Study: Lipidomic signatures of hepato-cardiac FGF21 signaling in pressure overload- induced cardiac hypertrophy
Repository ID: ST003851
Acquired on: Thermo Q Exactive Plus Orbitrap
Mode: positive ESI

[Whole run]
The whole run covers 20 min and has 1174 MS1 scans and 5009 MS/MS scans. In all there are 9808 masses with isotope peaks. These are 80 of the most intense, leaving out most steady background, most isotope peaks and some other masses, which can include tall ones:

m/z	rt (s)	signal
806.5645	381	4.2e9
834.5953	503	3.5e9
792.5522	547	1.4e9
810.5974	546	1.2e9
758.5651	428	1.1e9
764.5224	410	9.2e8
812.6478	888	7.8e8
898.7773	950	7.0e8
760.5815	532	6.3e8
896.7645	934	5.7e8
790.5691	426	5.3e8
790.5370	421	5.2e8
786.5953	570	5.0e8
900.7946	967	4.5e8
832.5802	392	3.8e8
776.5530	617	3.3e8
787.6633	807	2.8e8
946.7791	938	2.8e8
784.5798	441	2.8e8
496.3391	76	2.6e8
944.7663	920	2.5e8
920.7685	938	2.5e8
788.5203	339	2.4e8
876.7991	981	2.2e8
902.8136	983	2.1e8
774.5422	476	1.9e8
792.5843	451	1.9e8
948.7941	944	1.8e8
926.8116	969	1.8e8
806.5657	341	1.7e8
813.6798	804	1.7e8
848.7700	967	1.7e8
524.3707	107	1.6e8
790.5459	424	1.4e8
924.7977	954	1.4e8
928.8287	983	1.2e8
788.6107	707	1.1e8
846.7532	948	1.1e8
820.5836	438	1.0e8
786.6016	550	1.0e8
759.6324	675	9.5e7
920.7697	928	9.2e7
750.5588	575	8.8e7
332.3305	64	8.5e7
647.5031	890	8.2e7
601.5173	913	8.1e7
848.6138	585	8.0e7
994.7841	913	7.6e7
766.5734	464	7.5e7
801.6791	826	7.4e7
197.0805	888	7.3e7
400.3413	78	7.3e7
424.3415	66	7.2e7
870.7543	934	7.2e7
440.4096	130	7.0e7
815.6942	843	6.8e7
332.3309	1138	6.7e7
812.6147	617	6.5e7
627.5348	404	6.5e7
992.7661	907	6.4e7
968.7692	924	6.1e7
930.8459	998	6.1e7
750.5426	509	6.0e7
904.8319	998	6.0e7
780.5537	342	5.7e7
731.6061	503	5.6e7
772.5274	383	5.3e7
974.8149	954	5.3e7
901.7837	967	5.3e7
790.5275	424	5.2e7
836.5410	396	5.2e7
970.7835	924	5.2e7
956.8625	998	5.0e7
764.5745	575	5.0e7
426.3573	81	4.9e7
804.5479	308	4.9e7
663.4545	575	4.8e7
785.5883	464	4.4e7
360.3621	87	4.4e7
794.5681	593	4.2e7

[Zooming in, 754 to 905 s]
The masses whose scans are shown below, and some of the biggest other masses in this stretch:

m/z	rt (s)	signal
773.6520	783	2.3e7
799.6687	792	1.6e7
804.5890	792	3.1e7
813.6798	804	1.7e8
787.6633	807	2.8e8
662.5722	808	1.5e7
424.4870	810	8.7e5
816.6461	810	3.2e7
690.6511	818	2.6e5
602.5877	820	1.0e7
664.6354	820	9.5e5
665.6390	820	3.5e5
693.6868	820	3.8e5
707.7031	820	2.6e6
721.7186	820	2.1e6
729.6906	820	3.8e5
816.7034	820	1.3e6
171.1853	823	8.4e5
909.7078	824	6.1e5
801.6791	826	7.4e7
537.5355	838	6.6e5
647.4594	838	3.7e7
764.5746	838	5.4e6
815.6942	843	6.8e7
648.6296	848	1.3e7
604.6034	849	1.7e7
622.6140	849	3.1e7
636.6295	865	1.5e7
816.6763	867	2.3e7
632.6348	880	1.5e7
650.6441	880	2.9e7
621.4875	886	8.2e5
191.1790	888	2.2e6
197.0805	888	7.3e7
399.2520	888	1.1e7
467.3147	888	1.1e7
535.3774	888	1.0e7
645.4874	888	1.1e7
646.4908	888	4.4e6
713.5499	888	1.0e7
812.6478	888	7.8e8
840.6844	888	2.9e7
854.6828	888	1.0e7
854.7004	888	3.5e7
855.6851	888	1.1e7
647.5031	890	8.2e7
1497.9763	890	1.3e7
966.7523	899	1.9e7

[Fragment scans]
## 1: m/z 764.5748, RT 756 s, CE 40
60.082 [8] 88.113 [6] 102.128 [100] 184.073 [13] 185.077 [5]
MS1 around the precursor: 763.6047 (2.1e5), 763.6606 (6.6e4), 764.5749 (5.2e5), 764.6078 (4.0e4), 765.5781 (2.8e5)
Small ions: 102.128 C6H16N+, 88.113 C5H14N+, 60.082 C3H10N+. No confident formula. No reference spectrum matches.

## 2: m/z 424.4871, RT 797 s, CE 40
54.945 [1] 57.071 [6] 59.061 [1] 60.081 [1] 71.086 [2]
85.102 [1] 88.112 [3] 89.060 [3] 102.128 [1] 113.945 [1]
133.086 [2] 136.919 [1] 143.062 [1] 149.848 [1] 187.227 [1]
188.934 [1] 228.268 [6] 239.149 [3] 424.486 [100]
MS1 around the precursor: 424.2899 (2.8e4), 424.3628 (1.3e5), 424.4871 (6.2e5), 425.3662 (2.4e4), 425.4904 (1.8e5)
Ion formula probably C29H62N+. This spectrum alone may not be enough to confirm it.

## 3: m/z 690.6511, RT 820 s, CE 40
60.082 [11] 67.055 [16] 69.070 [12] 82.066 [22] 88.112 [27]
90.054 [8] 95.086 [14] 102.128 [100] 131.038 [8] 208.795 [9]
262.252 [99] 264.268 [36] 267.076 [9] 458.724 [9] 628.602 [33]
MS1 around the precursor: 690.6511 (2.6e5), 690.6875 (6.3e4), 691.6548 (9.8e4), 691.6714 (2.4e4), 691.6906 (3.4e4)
Small ions: 102.128 C6H16N+, 95.086 C7H11+, 88.112 C5H14N+, 82.066 C5H8N+, 69.070 C5H9+, 67.055 C5H7+, 60.082 C3H10N+. Ranked ion formulas (unconfirmed): C43H84N3O3+ 0.15. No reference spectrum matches.

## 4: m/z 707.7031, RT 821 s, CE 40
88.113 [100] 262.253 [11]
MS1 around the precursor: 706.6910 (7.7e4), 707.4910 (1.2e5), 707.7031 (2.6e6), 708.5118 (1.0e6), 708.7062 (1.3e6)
Small ions: 88.113 C5H14N+. Ranked ion formulas (unconfirmed): C45H91N2O3+ 0.34. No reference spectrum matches.

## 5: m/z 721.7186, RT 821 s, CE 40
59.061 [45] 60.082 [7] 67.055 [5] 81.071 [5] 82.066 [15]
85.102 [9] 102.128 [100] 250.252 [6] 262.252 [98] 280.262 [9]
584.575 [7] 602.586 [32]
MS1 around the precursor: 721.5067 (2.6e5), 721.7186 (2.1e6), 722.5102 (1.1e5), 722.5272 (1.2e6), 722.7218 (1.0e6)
Small ions: 102.128 C6H16N+, 85.102 C6H13+, 82.066 C5H8N+, 60.082 C3H10N+, 59.061 C2H7N2+. Ranked ion formulas (unconfirmed): C46H93N2O3+ 0.24. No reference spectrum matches.

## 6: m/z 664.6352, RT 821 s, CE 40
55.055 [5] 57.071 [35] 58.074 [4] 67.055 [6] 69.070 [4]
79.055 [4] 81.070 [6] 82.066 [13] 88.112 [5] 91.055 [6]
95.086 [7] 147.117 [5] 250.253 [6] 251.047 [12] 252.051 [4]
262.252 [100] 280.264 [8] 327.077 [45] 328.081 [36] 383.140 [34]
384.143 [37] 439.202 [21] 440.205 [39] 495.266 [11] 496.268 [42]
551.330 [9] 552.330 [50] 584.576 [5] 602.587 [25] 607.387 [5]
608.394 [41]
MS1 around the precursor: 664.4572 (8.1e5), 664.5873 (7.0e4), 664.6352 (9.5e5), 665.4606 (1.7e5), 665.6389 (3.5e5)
Small ions: 95.086 C7H11+, 91.055 C7H7+, 82.066 C5H8N+, 81.070 C6H9+, 67.055 C5H7+, 57.071 C4H9+. No confident formula. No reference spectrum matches.

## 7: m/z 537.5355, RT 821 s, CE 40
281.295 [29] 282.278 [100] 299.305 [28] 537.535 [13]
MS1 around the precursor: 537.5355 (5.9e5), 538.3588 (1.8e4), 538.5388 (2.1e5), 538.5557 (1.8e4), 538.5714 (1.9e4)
Tentatively N-[2-(hexadecanoylamino)ethyl]hexadecanamide, CCCCCCCCCCCCCCCC(=O)NCCNC(=O)CCCCCCCCCCCCCCC or a related isomer (C34H68N2O2, [M+H]+). Class: Fatty Acyls.
Structure candidates for C34H68N2O2 [M+H]+, most likely first:
N-[2-(hexadecanoylamino)ethyl]hexadecanamide, CCCCCCCCCCCCCCCC(=O)NCCNC(=O)CCCCCCCCCCCCCCC: 42%
2-hexyl-N-[2-(2-hexyldecanoylamino)ethyl]decanamide, CCCCCCCCC(CCCCCC)C(=O)NCCNC(=O)C(CCCCCC)CCCCCCCC: 4%
other: 54%
Assigned peaks:
537.535 C34H69N2O2+ (precursor)
299.305 C18H39N2O+
282.278 C18H36NO+
281.295 C18H37N2+

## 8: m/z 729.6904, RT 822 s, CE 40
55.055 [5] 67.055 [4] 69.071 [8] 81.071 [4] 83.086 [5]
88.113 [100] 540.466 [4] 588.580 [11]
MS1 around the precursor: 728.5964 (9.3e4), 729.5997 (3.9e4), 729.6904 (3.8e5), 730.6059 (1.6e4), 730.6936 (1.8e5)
Small ions: 88.113 C5H14N+, 69.071 C5H9+. No confident formula. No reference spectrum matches.

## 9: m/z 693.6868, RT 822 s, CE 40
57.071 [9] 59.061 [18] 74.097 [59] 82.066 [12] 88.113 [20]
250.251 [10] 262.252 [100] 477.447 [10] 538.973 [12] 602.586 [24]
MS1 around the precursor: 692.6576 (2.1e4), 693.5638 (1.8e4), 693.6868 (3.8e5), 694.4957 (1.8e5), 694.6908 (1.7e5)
A weak lead: Cer 44:2;O2, C44H85NO3, [M+NH4]+.
Assigned peaks:
262.252 C18H32N+
88.113 C5H14N+
82.066 C5H8N+
74.097 C4H12N+
59.061 C2H7N2+
57.071 C4H9+

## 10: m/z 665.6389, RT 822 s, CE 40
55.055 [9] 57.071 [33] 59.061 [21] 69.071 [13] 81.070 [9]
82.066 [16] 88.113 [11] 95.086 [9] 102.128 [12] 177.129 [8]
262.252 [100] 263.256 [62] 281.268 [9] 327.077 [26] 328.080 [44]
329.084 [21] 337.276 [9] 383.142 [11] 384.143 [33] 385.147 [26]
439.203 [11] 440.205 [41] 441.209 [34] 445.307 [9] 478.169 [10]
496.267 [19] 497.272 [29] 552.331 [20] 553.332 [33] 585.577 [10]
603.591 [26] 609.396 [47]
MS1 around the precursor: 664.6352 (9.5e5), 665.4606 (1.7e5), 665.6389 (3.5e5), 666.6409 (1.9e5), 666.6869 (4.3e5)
Small ions: 102.128 C6H16N+, 95.086 C7H11+, 88.113 C5H14N+, 82.066 C5H8N+, 81.070 C6H9+, 69.071 C5H9+, 59.061 C2H7N2+, 57.071 C4H9+, 55.055 C4H7+. No confident formula. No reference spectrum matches.

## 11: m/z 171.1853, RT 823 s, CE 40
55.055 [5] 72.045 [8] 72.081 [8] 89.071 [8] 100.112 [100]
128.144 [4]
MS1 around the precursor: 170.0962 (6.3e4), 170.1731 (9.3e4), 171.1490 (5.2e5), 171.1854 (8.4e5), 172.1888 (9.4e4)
C10H23N2+; most likely C10H22N2 as [M+H]+. No structure assigned.
Assigned peaks:
128.144 C8H18N+
100.112 C6H14N+
72.081 C4H10N+
55.055 C4H7+

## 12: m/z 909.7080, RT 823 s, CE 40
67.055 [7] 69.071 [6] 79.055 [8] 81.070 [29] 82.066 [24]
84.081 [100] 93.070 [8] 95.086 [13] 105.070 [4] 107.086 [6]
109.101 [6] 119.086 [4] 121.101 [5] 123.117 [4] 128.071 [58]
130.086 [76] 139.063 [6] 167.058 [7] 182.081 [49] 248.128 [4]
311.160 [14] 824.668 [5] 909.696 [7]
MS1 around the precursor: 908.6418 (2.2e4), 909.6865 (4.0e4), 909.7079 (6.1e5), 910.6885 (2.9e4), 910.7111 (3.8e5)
Small ions: 121.101 C9H13+, 109.101 C8H13+, 107.086 C8H11+, 95.086 C7H11+, 93.070 C7H9+, 84.081 C5H10N+, 82.066 C5H8N+, 81.070 C6H9+, 79.055 C6H7+, 69.071 C5H9+, 67.055 C5H7+. No confident formula. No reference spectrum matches.

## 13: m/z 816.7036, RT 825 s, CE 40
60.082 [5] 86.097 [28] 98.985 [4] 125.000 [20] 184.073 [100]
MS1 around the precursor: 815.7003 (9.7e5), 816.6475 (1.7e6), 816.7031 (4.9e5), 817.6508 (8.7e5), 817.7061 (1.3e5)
Likely the lipid SM 42:1;O2 (C47H95N2O6P, [M+H]+). What was isolated is the M+1 isotope of that ion. The spectrum may be mixed.

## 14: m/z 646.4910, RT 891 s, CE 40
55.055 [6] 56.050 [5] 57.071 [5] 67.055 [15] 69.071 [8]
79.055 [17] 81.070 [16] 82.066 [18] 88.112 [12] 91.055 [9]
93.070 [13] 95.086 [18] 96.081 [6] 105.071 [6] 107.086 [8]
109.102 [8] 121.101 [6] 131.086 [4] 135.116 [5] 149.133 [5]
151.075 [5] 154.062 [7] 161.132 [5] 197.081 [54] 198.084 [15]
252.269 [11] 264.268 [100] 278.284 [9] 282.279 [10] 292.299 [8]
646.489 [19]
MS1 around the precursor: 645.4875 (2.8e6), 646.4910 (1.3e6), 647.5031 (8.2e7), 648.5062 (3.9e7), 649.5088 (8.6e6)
Small ions: 135.116 C10H15+, 121.101 C9H13+, 109.102 C8H13+, 107.086 C8H11+, 105.071 C8H9+, 96.081 C6H10N+, 95.086 C7H11+, 93.070 C7H9+, 91.055 C7H7+, 88.112 C5H14N+, 82.066 C5H8N+, 81.070 C6H9+, 79.055 C6H7+, 69.071 C5H9+, 67.055 C5H7+, 57.071 C4H9+, 55.055 C4H7+. Ranked ion formulas (unconfirmed): C35H68NO9+ 0.12. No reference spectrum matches.

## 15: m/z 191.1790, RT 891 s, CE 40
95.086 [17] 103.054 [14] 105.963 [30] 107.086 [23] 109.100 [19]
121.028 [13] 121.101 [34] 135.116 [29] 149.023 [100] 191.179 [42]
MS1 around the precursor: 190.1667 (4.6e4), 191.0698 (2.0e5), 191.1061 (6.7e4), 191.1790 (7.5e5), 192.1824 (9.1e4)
Ion formula C14H23+; adduct and structure open. A better scan would help confirm this.

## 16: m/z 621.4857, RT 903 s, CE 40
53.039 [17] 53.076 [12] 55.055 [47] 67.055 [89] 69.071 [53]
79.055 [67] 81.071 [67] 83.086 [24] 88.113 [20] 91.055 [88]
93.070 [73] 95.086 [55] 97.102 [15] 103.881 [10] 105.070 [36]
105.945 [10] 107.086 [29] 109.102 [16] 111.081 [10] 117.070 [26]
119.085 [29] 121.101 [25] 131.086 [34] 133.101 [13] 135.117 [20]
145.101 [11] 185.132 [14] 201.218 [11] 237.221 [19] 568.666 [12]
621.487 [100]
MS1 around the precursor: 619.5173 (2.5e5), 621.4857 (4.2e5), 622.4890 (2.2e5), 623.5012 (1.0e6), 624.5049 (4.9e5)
Ion formula probably C41H65O4+.
Assigned peaks:
621.487 C41H65O4+ (precursor)
237.221 C16H29O+
185.132 C14H17+
145.101 C11H13+
135.117 C10H15+
133.101 C10H13+
131.086 C10H11+
121.101 C9H13+
119.085 C9H11+
117.070 C9H9+
111.081 C7H11O+
109.102 C8H13+
107.086 C8H11+
105.070 C8H9+
97.102 C7H13+
95.086 C7H11+
93.070 C7H9+
91.055 C7H7+
83.086 C6H11+
81.071 C6H9+
79.055 C6H7+
69.071 C5H9+
67.055 C5H7+
55.055 C4H7+
53.039 C4H5+

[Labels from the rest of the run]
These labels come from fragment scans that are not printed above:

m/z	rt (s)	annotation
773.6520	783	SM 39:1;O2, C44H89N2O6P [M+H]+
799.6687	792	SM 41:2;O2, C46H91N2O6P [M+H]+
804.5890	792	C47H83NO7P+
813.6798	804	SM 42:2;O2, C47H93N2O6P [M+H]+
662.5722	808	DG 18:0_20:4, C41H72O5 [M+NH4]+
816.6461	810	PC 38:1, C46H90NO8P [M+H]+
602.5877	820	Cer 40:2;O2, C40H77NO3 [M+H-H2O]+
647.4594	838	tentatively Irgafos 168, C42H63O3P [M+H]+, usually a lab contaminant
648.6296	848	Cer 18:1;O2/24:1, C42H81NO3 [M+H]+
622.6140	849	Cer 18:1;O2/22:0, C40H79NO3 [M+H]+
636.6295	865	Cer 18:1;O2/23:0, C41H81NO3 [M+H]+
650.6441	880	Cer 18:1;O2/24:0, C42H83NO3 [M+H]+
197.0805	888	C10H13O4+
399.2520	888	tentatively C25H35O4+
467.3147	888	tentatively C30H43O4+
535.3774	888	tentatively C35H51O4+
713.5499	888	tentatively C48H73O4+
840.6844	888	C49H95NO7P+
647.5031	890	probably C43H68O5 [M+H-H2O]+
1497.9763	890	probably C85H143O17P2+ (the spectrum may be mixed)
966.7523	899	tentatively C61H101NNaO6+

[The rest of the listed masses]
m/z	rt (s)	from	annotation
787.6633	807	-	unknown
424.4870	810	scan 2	tentatively C29H62N+
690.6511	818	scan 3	unknown
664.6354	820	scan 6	unknown
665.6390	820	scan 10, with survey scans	probably an isotope peak of 664.6354
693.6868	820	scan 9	tentatively Cer 44:2;O2, C44H85NO3 [M+NH4]+
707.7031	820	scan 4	unknown
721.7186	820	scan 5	unknown
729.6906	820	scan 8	unknown
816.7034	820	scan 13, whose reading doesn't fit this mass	unknown
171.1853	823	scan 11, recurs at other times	probably C10H22N2 [M+H]+ (perhaps background, or a peak's tail)
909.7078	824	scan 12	unknown
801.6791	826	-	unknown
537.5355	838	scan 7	tentatively N-[2-(hexadecanoylamino)ethyl]hexadecanamide or an isomer, C34H68N2O2 [M+H]+, usually a lab contaminant
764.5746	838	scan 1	unknown
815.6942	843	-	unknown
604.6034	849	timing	probably [M+H-H2O]+ of the molecule that gives 622.6140 (Cer 18:1;O2/22:0)
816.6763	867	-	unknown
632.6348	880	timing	probably [M+H-H2O]+ of the molecule that gives 650.6441 (Cer 18:1;O2/24:0)
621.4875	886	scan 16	tentatively C41H65O4+
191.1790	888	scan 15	probably C14H23+
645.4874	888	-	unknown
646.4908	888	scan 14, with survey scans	probably an isotope peak of 645.4874
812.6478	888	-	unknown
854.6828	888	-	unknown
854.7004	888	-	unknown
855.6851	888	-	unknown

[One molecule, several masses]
- At 849 s, 2 masses probably come from one molecule, Cer 18:1;O2/22:0 (C40H79NO3): 622.6140 [M+H]+ and 604.6034 [M+H-H2O]+.
- At 880 s, 2 masses probably come from one molecule, Cer 18:1;O2/24:0 (C42H83NO3): 650.6441 [M+H]+ and 632.6348 [M+H-H2O]+.